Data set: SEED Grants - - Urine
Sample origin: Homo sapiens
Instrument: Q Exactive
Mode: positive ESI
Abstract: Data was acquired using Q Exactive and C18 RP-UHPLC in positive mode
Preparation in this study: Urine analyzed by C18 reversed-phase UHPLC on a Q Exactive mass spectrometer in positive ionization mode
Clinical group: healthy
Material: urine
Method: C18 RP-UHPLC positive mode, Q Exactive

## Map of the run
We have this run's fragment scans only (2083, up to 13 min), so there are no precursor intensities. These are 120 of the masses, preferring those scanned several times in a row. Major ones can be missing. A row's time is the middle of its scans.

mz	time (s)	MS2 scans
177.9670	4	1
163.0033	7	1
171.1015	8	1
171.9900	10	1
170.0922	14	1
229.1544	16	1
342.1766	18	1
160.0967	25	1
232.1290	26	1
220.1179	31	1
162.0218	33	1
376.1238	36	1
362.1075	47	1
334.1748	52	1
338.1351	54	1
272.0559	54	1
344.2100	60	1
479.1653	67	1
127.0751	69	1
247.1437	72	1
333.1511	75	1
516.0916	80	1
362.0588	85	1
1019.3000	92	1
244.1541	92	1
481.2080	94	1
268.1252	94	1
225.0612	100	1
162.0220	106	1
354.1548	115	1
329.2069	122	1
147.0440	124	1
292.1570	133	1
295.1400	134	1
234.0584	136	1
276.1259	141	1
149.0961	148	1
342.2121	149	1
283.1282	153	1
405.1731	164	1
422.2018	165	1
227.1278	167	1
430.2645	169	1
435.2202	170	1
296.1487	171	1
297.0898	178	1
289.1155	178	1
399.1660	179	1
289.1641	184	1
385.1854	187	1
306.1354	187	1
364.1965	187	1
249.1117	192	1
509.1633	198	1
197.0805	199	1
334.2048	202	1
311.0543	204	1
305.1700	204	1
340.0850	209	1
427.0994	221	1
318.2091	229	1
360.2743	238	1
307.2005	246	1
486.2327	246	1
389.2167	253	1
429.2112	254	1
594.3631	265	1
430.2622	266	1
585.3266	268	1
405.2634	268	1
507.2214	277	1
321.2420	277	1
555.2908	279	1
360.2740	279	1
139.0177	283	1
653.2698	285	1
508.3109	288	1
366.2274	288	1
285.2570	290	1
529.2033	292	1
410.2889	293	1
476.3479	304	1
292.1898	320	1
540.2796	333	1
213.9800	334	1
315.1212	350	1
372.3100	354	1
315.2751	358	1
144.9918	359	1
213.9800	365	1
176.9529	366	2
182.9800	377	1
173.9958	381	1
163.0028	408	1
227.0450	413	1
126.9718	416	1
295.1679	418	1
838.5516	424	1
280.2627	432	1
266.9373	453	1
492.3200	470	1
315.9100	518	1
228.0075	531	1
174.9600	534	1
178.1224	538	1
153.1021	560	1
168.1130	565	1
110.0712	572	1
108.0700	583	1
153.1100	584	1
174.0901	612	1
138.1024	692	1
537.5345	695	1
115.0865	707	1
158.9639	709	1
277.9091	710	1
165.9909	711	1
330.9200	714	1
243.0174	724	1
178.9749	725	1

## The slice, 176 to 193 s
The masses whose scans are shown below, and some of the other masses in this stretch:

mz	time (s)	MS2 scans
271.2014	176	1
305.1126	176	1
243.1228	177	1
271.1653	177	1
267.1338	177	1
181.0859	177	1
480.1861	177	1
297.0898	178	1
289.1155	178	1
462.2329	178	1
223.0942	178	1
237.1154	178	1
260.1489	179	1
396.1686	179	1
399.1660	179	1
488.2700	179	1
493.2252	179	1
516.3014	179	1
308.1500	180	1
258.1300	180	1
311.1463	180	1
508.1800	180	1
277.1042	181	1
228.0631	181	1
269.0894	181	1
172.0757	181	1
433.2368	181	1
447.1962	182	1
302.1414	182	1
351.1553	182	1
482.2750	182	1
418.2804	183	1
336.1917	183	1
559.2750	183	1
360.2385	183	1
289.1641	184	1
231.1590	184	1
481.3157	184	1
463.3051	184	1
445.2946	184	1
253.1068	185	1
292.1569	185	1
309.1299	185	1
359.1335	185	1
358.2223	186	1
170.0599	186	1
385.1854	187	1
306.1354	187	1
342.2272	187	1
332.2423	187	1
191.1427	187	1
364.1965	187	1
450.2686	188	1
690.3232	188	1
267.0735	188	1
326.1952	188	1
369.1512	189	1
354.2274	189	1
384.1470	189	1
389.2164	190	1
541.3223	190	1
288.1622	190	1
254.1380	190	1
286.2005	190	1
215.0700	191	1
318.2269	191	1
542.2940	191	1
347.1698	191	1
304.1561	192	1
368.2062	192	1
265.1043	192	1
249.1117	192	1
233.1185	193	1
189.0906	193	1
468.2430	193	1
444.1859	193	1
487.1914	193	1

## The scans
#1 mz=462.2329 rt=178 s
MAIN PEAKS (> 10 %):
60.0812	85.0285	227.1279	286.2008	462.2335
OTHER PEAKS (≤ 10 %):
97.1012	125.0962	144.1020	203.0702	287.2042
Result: Ion formula C21H36NO10+; adduct and structure open. Estimated probability 0.99. Likely class: Fatty Acyls.
Peaks: 462.2335 precursor; 286.2008 C15H28NO4+; 227.1279 C12H19O4+; 203.0702 C12H11O3+; 97.1012 C7H13+; 85.0285 C4H5O2+; 60.0812 C3H10N+

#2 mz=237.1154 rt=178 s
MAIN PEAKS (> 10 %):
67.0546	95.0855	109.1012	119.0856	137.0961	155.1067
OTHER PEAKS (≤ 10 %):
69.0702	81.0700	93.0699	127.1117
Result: Ion C10H21O4S+, likely [M+H]+ of C10H20O4S; structure open. Estimated probability 0.93. Likely class: Hydroxy acids and derivatives.
Candidates for C10H20O4S [M+H]+, with the chance of each: C[S+]([O-])CCCCCCC(O)CC(=O)O (in silico), p=0.07; C[S+]([O-])CCCCCC(O)CCC(=O)O (in silico), p=0.04; other, p=0.89
Peaks: 155.1067 C9H15O2+; 137.0961 C9H13O+; 127.1117 C8H15O+; 119.0856 C9H11+; 109.1012 C8H13+; 95.0855 C7H11+; 93.0699 C7H9+; 81.0700 C6H9+; 69.0702 C5H9+; 67.0546 C5H7+

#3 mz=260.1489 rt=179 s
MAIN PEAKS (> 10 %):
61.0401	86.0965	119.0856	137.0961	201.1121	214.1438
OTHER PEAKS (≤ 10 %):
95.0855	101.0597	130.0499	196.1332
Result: Ion C12H22NO5+, likely [M+H]+ of C12H21NO5; structure open. Estimated probability 0.92. Likely class: Carboxylic acids and derivatives.
Candidates for C12H21NO5 [M+H]+, with the chance of each: 6-[(1-carboxy-3-methylbutyl)amino]-6-oxohexanoic acid, CC(C)CC(NC(=O)CCCCC(=O)O)C(=O)O (in silico), p=0.05; CCC(C)C(NC(=O)CCCCC(=O)O)C(=O)O (in silico), p=0.05; other, p=0.90
Peaks: 214.1438 C11H20NO3+; 201.1121 C10H17O4+; 196.1332 C11H18NO2+; 137.0961 C9H13O+; 130.0499 C5H8NO3+; 119.0856 C9H11+; 101.0597 C5H9O2+; 95.0855 C7H11+; 86.0965 C5H12N+

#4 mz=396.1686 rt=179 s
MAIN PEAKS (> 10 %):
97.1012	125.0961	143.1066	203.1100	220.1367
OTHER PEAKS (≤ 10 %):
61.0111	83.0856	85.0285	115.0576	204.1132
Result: Tentative composition C16H30NO8S+. Estimated probability 0.78.
Peaks: 220.1367 C10H22NO2S+; 203.1100 C10H19O2S+; 143.1066 C8H15O2+; 125.0961 C8H13O+; 115.0576 C6H11S+; 97.1012 C7H13+; 85.0285 C4H5O2+; 83.0856 C6H11+; 61.0111 C2H5S+

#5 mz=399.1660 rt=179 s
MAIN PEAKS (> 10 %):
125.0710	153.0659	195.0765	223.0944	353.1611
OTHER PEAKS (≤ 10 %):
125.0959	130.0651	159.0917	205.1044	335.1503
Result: Ion C20H23N4O5+, likely [M+H]+ of C20H22N4O5; structure open. Estimated probability 1.00. Likely class: Carboxylic acids and derivatives.
Candidates for C20H22N4O5 [M+H]+, with the chance of each: O=C(CC1NC(=O)C2CCCN2C1=O)NC(Cc1c[nH]c2ccccc12)C(=O)O (in silico), p=0.21; other, p=0.79
Peaks: 353.1611 C19H21N4O3+; 335.1503 C19H19N4O2+; 223.0944 C10H13N3O3+•; 195.0765 C9H11N2O3+; 159.0917 C10H11N2+; 153.0659 C7H9N2O2+; 130.0651 C9H8N+; 125.0959 C8H13O+; 125.0710 C6H9N2O+

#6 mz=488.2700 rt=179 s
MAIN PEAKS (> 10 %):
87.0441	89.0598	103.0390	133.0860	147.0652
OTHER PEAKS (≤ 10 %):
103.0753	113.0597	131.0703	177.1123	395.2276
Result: Ion C20H42NO12+, likely [M+NH4]+ of C20H38O12; structure open. Estimated probability 0.89. Likely class: Carboxylic acids and derivatives.
Candidates for C20H38O12 [M+NH4]+, with the chance of each: CCOC(=O)COCCOCCOCCOCCOCCOCCOCCOCC(=O)O (in silico), p=0.15; COC(=O)CCOCCOCCOCCOCCOCCOCCOCCOCC(=O)O, p=0.13; COC(=O)COCCOCCOCCOCCOCCOCCOCCOCC(=O)OC, p=0.04; CC(=O)OCCOCCOCCOCCOCCOCCOCCOCCOCC(=O)O, p=0.03; other, p=0.65
Peaks: 395.2276 C18H35O9+; 177.1123 C8H17O4+; 147.0652 C6H11O4+; 133.0860 C6H13O3+; 131.0703 C6H11O3+; 113.0597 C6H9O2+; 103.0753 C5H11O2+; 103.0390 C4H7O3+; 89.0598 C4H9O2+; 87.0441 C4H7O2+

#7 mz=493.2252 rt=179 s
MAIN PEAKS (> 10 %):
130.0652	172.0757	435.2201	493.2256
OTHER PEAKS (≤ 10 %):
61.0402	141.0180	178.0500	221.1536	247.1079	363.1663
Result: Elutes with scan 6, and the two masses fit one molecule, C20H38O12, as [M+NH4]+ there and [M+Na]+ here. So this ion is probably C20H38NaO12+.

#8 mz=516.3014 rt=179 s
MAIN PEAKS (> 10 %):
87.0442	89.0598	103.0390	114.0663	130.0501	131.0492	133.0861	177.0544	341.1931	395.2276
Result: Fragments with one fitting formula: 133.0861 C6H13O3+, 130.0501 C5H8NO3+, 114.0663 C4H8N3O+, 103.0390 C4H7O3+, 89.0598 C4H9O2+, 87.0442 C4H7O2+. Commonly read as 133.0861 (polyethylene glycol unit), 89.0598 (polyethylene glycol unit), though other structures fit.

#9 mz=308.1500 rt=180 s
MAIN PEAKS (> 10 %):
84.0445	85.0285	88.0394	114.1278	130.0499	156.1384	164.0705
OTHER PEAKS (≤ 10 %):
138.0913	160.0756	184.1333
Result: Ion C16H22NO5+, likely [M+H]+ of C16H21NO5; structure open. Estimated probability 0.72.
Peaks: 184.1333 C10H18NO2+; 164.0705 C9H10NO2+; 160.0756 C10H10NO+; 156.1384 C9H18NO+; 138.0913 C8H12NO+; 130.0499 C5H8NO3+; 114.1278 C7H16N+; 88.0394 C3H6NO2+; 85.0285 C4H5O2+; 84.0445 C4H6NO+

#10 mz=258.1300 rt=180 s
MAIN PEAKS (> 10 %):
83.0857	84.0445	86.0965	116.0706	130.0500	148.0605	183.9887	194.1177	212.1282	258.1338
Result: Fragments with one fitting formula: 148.0605 C5H10NO4+, 116.0706 C5H10NO2+, 86.0965 C5H12N+, 83.0857 C6H11+. Commonly read as 86.0965 (leucine or isoleucine immonium), though other structures fit.

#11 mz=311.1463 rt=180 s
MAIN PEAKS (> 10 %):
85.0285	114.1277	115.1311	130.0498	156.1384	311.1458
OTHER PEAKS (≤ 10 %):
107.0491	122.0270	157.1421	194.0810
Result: Tentative composition C14H24NaO6+. This scan alone may not settle the call.

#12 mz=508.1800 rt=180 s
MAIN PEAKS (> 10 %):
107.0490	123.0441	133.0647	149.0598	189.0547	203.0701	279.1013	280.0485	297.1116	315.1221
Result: Ion C24H30NO11+, likely [M+NH4]+ of C24H26O11; structure open. Estimated probability 0.81.
Peaks: 315.1221 C18H19O5+; 297.1116 C18H17O4+; 279.1013 C18H15O3+; 203.0701 C12H11O3+; 189.0547 C11H9O3+; 149.0598 C9H9O2+; 133.0647 C9H9O+; 123.0441 C7H7O2+; 107.0490 C7H7O+

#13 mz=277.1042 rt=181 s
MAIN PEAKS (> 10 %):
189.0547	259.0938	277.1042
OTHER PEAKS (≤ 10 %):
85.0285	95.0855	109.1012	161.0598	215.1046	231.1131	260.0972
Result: Ion C13H18NaO5+, likely [M+Na]+ of C13H18O5; structure open. Estimated probability 0.97.
Peaks: 277.1042 precursor; 259.0938 C13H16NaO4+; 215.1046 C12H16NaO2+; 189.0547 C11H9O3+; 161.0598 C10H9O2+; 109.1012 C8H13+; 95.0855 C7H11+; 85.0285 C4H5O2+

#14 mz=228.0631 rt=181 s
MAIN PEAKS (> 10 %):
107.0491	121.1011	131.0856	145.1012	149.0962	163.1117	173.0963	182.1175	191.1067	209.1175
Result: Ion formula C11H11NNaO3+; adduct and structure open. Another ion of the same compound would help confirm this. Much of the strong signal is not assigned to this ion.

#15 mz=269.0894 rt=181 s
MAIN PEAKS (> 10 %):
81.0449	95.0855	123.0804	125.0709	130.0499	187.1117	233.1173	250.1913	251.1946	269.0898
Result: Ion C13H14N2NaO3+, likely [M+Na]+ of C13H14N2O3; structure open. Another ion of the same compound would help confirm this. Estimated probability 0.73.
Peaks: 269.0898 precursor; 130.0499 C5H8NO3+; 125.0709 C6H9N2O+; 123.0804 C8H11O+; 95.0855 C7H11+; 81.0449 C4H5N2+

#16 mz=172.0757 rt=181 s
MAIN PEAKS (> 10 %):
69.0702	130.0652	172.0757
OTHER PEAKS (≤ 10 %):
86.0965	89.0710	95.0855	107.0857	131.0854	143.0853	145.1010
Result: Ion formula C11H10NO+; adduct and structure open. Estimated probability 0.90.
Peaks: 172.0757 precursor; 130.0652 C9H8N+

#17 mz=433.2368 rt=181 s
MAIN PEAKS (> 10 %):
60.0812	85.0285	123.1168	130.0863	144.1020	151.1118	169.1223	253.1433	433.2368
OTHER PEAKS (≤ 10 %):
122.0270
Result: Ion C20H37N2O6S+, likely [M+H]+ of C20H36N2O6S; structure open. Estimated probability 0.93.
Candidates for C20H36N2O6S [M+H]+, with the chance of each: CCCCCC=CC(CC(=O)OC(CC(=O)[O-])C[N+](C)(C)C)SCC(N)C(=O)O (in silico), p=0.14; CCCCCC=CC(CC(=O)OC(CCC(=O)[O-])[N+](C)(C)C)SCC(N)C(=O)O (in silico), p=0.03; other, p=0.83
Peaks: 433.2368 precursor; 253.1433 C14H21O4+; 169.1223 C10H17O2+; 151.1118 C10H15O+; 144.1020 C7H14NO2+; 130.0863 C6H12NO2+; 123.1168 C9H15+; 122.0270 C3H8NO2S+; 85.0285 C4H5O2+; 60.0812 C3H10N+

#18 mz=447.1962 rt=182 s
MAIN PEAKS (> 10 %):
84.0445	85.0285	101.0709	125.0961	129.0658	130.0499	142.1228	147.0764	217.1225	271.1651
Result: Ion C19H31N2O10+, likely [M+H]+ of C19H30N2O10; structure open. Estimated probability 0.81. Likely class: Carboxylic acids and derivatives.
Peaks: 271.1651 C13H23N2O4+; 217.1225 C14H17O2+; 147.0764 C5H11N2O3+; 142.1228 C8H16NO+; 130.0499 C5H8NO3+; 129.0658 C5H9N2O2+; 125.0961 C8H13O+; 101.0709 C4H9N2O+; 85.0285 C4H5O2+; 84.0445 C4H6NO+

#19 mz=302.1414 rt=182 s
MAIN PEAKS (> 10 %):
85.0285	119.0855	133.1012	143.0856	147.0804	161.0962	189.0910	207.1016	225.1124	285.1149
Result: Ion formula C14H24NO4S+; adduct and structure open. Estimated probability 0.92.
Peaks: 285.1149 C14H21O4S+; 225.1124 C12H17O4+; 207.1016 C12H15O3+; 189.0910 C12H13O2+; 161.0962 C11H13O+; 147.0804 C10H11O+; 143.0856 C11H11+; 133.1012 C10H13+; 119.0855 C9H11+; 85.0285 C4H5O2+

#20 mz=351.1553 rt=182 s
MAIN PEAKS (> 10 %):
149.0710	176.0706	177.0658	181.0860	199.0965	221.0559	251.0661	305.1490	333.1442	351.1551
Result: Ion formula C17H23N2O6+; adduct and structure open. This scan alone may not settle the call. Estimated probability 0.92.
Peaks: 351.1551 precursor; 333.1442 C17H21N2O5+; 305.1490 C16H21N2O4+; 251.0661 C11H11N2O5+; 221.0559 C10H9N2O4+; 199.0965 C10H15O4+; 181.0860 C10H13O3+; 177.0658 C9H9N2O2+; 176.0706 C10H10NO2+; 149.0710 C8H9N2O+

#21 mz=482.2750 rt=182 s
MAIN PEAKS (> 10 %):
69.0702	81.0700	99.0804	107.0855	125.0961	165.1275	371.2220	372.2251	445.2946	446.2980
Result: Tentative composition C25H40NO8+. Estimated probability 0.86.
Peaks: 371.2220 C23H31O4+; 165.1275 C11H17O+; 125.0961 C8H13O+; 107.0855 C8H11+; 99.0804 C6H11O+; 81.0700 C6H9+; 69.0702 C5H9+

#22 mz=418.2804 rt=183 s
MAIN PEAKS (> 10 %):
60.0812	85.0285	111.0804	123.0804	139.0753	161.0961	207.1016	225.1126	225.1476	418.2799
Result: Tentatively the lipid CAR 14:1;O3 (C21H39NO7, [M+H]+). Estimated probability 0.53.
Peaks: 418.2799 precursor; 225.1476 C13H21O3+; 225.1126 C12H17O4+; 207.1016 C12H15O3+; 161.0961 C11H13O+; 139.0753 C8H11O2+; 123.0804 C8H11O+; 111.0804 C7H11O+; 85.0285 C4H5O2+; 60.0812 C3H10N+

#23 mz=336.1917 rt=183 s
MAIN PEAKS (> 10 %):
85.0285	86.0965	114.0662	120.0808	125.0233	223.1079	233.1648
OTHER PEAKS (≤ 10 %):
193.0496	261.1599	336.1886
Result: Ion C17H26N3O4+, likely [M+H]+ of C17H25N3O4; structure open. Estimated probability 0.96. Likely class: Polypeptides.
Candidates for C17H25N3O4 [M+H]+, with the chance of each: Ile-Phe-Gly, CCC(C)C(N)C(=O)NC(Cc1ccccc1)C(=O)NCC(=O)O, p=0.48; other, p=0.52
Peaks: 336.1886 precursor; 261.1599 C15H21N2O2+; 233.1648 C14H21N2O+; 223.1079 C11H15N2O3+; 193.0496 C10H9O4+; 125.0233 C6H5O3+; 120.0808 C8H10N+; 114.0662 C4H8N3O+; 86.0965 C5H12N+; 85.0285 C4H5O2+

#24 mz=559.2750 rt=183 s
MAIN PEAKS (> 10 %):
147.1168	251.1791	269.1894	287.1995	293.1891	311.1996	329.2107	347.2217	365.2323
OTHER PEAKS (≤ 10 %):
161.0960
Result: Ion C27H43O12+, likely [M+H]+ of C27H42O12; structure open. Estimated probability 0.94. Likely class: Steroids and steroid derivatives.
Peaks: 365.2323 C21H33O5+; 347.2217 C21H31O4+; 329.2107 C21H29O3+; 293.1891 C21H25O+; 287.1995 C19H27O2+; 269.1894 C19H25O+; 251.1791 C19H23+; 161.0960 C11H13O+; 147.1168 C11H15+

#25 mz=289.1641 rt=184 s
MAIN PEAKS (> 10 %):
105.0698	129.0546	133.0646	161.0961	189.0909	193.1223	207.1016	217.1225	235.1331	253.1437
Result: Ion C14H25O6+, likely [M+H]+ of C14H24O6; structure open. Estimated probability 0.90.
Peaks: 253.1437 C14H21O4+; 235.1331 C14H19O3+; 217.1225 C14H17O2+; 207.1016 C12H15O3+; 193.1223 C12H17O2+; 189.0909 C12H13O2+; 161.0961 C11H13O+; 133.0646 C9H9O+; 129.0546 C6H9O3+; 105.0698 C8H9+

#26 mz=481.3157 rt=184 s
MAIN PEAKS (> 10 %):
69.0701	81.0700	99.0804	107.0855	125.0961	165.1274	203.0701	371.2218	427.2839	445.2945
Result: Ion formula C27H45O7+; adduct and structure open. Estimated probability 1.00. Likely class: Steroids and steroid derivatives.
Candidates for C27H44O7 [M+H]+, with the chance of each: Ecdysterone, CC(C)(O)CCC(O)C(C)(O)C1CCC2(O)C3=CC(=O)C4CC(O)C(O)CC4(C)C3CCC12C, p=0.12; other, p=0.88
Peaks: 445.2945 C27H41O5+; 427.2839 C27H39O4+; 203.0701 C12H11O3+; 165.1274 C11H17O+; 125.0961 C8H13O+; 107.0855 C8H11+; 99.0804 C6H11O+; 81.0700 C6H9+; 69.0701 C5H9+

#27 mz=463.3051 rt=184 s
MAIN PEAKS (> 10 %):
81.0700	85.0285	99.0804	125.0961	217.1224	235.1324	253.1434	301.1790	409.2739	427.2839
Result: Ion formula C27H43O6+; adduct and structure open. Estimated probability 1.00. Likely class: Steroids and steroid derivatives.
Peaks: 427.2839 C27H39O4+; 409.2739 C27H37O3+; 301.1790 C19H25O3+; 253.1434 C14H21O4+; 235.1324 C14H19O3+; 217.1224 C14H17O2+; 125.0961 C8H13O+; 99.0804 C6H11O+; 85.0285 C4H5O2+; 81.0700 C6H9+

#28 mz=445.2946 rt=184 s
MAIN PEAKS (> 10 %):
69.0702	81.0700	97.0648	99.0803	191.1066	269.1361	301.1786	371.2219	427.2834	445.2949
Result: Ion formula C27H41O5+; adduct and structure open. Estimated probability 1.00.
Peaks: 445.2949 precursor; 427.2834 C27H39O4+; 371.2219 C23H31O4+; 301.1786 C19H25O3+; 191.1066 C12H15O2+; 99.0803 C6H11O+; 97.0648 C6H9O+; 81.0700 C6H9+; 69.0702 C5H9+

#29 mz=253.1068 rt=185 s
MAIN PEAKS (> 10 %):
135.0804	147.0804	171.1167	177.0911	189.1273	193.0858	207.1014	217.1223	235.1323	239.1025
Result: Ion C13H17O5+, likely [M+H]+ of C13H16O5; structure open. Estimated probability 0.74.
Peaks: 207.1014 C12H15O3+; 193.0858 C11H13O3+; 177.0911 C11H13O2+; 147.0804 C10H11O+; 135.0804 C9H11O+

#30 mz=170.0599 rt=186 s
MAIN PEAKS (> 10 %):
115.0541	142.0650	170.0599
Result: Ion formula C11H8NO+; adduct and structure open. Estimated probability 1.00.
Candidates, with the chance of each: 3-amino-2-naphthoic acid, Nc1cc2ccccc2cc1C(=O)O as [M+H-H2O]+, p=0.13; Indoleacrylic acid, O=C(O)C=Cc1c[nH]c2ccccc12 as [M+H-H2O]+, p=0.04; pyrrolo[1,2-a]indol-4-one, O=C1c2ccccc2-n2cccc21 as [M+H]+, p=0.04; 2H-indeno[1,2-c]pyrrol-4-one, O=C1c2ccccc2-c2c[nH]cc21 as [M+H]+, p=0.03; 1H-indeno[1,2-b]pyrrol-4-one, O=C1c2ccccc2-c2[nH]ccc21 as [M+H]+, p=0.03; other, p=0.73
Peaks: 170.0599 precursor; 142.0650 C10H8N+; 115.0541 C9H7+

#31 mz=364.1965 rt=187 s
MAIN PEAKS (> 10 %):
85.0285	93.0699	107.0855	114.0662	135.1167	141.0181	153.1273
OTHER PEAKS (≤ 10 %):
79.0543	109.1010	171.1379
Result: Ion C16H30NO8+, likely [M+NH4]+ of C16H26O8; structure open. Estimated probability 0.96.
Peaks: 171.1379 C10H19O2+; 153.1273 C10H17O+; 141.0181 C6H5O4+; 135.1167 C10H15+; 109.1010 C8H13+; 107.0855 C8H11+; 93.0699 C7H9+; 85.0285 C4H5O2+; 79.0543 C6H7+

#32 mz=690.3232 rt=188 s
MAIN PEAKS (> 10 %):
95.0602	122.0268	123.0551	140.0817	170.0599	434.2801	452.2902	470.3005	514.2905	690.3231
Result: Losses from the precursor: C6H8O6 to 514.2905. Fragments with one fitting formula: 140.0817 C6H10N3O+, 123.0551 C6H7N2O+, 95.0602 C5H7N2+.

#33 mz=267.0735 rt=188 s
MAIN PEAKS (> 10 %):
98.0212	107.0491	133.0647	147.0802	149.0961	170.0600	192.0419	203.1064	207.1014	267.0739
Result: Ion C13H12N2NaO3+, likely [M+Na]+ of C13H12N2O3; structure open. Estimated probability 0.94.
Candidates for C13H12N2O3 [M+Na]+, with the chance of each: Indolyl-3-acryloylglycine, O=C(O)CNC(=O)C=Cc1c[nH]c2ccccc12, p=0.18; 2-[3-(1H-indol-2-yl)prop-2-enoylamino]acetic acid, O=C(O)CNC(=O)C=Cc1cc2ccccc2[nH]1, p=0.18; other, p=0.64
Peaks: 267.0739 precursor; 192.0419 C11H7NNaO+; 170.0600 C11H8NO+; 147.0802 C10H11O+; 133.0647 C9H9O+; 107.0491 C7H7O+; 98.0212 C2H5NNaO2+

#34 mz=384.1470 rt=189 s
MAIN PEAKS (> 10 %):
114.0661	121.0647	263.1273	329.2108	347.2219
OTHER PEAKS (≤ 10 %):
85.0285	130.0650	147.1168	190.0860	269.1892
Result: Fragments with one fitting formula: 147.1168 C11H15+, 130.0650 C9H8N+, 121.0647 C8H9O+, 114.0661 C4H8N3O+, 85.0285 C4H5O2+. Formula candidates: C21H23ClN3O2+, score 0.46.

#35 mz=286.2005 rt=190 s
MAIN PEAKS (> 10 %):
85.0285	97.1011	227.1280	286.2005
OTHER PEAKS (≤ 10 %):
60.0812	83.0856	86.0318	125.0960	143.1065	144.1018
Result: Ion formula C15H28NO4+; adduct and structure open. Estimated probability 1.00. Likely class: Fatty Acyls.
Peaks: 286.2005 precursor; 227.1280 C12H19O4+; 125.0960 C8H13O+; 97.1011 C7H13+; 85.0285 C4H5O2+; 60.0812 C3H10N+

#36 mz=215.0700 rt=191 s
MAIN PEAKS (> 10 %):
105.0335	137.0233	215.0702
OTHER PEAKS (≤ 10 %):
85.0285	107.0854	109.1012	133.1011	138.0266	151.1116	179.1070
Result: Ion formula C13H11O3+; adduct and structure open. Estimated probability 1.00. Likely class: Benzene and substituted derivatives.
Peaks: 215.0702 precursor; 137.0233 C7H5O3+; 105.0335 C7H5O+; 85.0285 C4H5O2+

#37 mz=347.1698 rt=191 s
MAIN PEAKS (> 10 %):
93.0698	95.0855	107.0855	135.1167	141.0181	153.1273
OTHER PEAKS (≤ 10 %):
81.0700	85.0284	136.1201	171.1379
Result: Elutes with scan 31, and together they fit one molecule, C16H26O8, as [M+NH4]+ there and [M+H]+ here. The ion is then C16H27O8+.
Peaks: 171.1379 C10H19O2+; 153.1273 C10H17O+; 141.0181 C6H5O4+; 135.1167 C10H15+; 107.0855 C8H11+; 95.0855 C7H11+; 93.0698 C7H9+; 85.0284 C4H5O2+; 81.0700 C6H9+

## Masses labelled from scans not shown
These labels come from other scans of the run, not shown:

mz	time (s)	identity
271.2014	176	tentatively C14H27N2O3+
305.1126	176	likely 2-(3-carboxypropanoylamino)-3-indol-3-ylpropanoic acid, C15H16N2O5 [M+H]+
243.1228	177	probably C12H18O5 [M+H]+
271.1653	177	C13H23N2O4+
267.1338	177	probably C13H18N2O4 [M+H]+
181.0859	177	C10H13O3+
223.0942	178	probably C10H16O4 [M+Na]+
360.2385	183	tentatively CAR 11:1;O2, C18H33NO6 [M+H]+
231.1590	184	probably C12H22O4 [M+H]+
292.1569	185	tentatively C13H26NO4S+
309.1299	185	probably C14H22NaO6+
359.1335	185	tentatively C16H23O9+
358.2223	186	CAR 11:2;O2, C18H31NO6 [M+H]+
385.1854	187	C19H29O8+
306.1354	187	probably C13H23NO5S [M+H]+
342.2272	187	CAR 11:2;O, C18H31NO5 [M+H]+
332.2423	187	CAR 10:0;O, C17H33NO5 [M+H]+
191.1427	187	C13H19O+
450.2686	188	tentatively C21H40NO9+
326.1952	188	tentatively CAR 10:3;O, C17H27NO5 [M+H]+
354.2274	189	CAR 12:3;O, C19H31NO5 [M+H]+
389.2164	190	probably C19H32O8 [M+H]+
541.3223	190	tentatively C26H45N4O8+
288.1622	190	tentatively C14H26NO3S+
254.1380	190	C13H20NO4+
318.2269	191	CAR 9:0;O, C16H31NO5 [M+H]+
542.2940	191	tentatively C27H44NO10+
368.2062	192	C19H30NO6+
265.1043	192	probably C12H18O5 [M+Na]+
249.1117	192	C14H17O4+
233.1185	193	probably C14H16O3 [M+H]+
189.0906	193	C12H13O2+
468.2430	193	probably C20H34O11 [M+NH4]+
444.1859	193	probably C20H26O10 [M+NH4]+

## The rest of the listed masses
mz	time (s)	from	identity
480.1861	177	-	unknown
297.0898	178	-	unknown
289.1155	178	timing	probably [M+Na]+ of the molecule that gives 267.1338 (C13H18N2O4)
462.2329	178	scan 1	C21H36NO10+
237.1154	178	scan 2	probably C10H20O4S [M+H]+
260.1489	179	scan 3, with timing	probably [M+NH4]+ of the molecule that gives 243.1228 (C12H18O5)
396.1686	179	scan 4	tentatively C16H30NO8S+
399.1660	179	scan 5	probably C20H22N4O5 [M+H]+
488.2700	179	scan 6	probably C20H38O12 [M+NH4]+
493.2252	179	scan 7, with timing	probably [M+Na]+ of the molecule that gives 488.2700 (C20H38O12)
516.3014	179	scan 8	unknown
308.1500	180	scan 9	probably C16H21NO5 [M+H]+
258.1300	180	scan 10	unknown
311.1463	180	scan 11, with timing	probably [M+Na]+ of the molecule that gives 289.1641 (C14H24O6)
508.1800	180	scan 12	probably C24H26O11 [M+NH4]+
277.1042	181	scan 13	probably C13H18O5 [M+Na]+
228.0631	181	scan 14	probably C11H11NNaO3+ (the spectrum may be mixed)
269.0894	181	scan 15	probably C13H14N2O3 [M+Na]+
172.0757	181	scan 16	C11H10NO+
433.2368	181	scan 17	probably C20H36N2O6S [M+H]+
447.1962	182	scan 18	probably C19H30N2O10 [M+H]+
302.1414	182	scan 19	C14H24NO4S+
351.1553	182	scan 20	probably C17H23N2O6+
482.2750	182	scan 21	tentatively C25H40NO8+
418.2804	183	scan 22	tentatively CAR 14:1;O3, C21H39NO7 [M+H]+
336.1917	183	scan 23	probably C17H25N3O4 [M+H]+
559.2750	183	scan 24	probably C27H42O12 [M+H]+
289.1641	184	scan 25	probably C14H24O6 [M+H]+
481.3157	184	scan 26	C27H45O7+
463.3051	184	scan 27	C27H43O6+
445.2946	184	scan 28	C27H41O5+
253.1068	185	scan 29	probably C13H16O5 [M+H]+
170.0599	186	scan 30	C11H8NO+
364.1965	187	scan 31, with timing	probably [M+NH4]+ of the molecule that gives 347.1698 (C16H26O8)
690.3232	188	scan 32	unknown
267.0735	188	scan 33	probably C13H12N2O3 [M+Na]+
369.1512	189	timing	probably [M+Na]+ of the molecule that gives 347.1698 (C16H26O8)
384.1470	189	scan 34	unknown
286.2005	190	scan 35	C15H28NO4+
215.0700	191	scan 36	C13H11O3+
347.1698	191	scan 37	probably C16H26O8 [M+H]+
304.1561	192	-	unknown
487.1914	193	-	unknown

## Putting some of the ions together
- At 177 s, 2 masses probably come from one molecule, C12H18O5: 243.1228 [M+H]+ and 260.1489 [M+NH4]+.
- At 177 s, 2 masses probably come from one molecule, C13H18N2O4: 267.1338 [M+H]+ and 289.1155 [M+Na]+.
- At 179 s, 2 masses probably come from one molecule, C20H38O12: 488.2700 [M+NH4]+ and 493.2252 [M+Na]+.
- At 184 s, 2 masses probably come from one molecule, C14H24O6: 289.1641 [M+H]+ and 311.1463 [M+Na]+.
- At 191 s, 3 masses probably come from one molecule, C16H26O8: 347.1698 [M+H]+, 369.1512 [M+Na]+ and 364.1965 [M+NH4]+.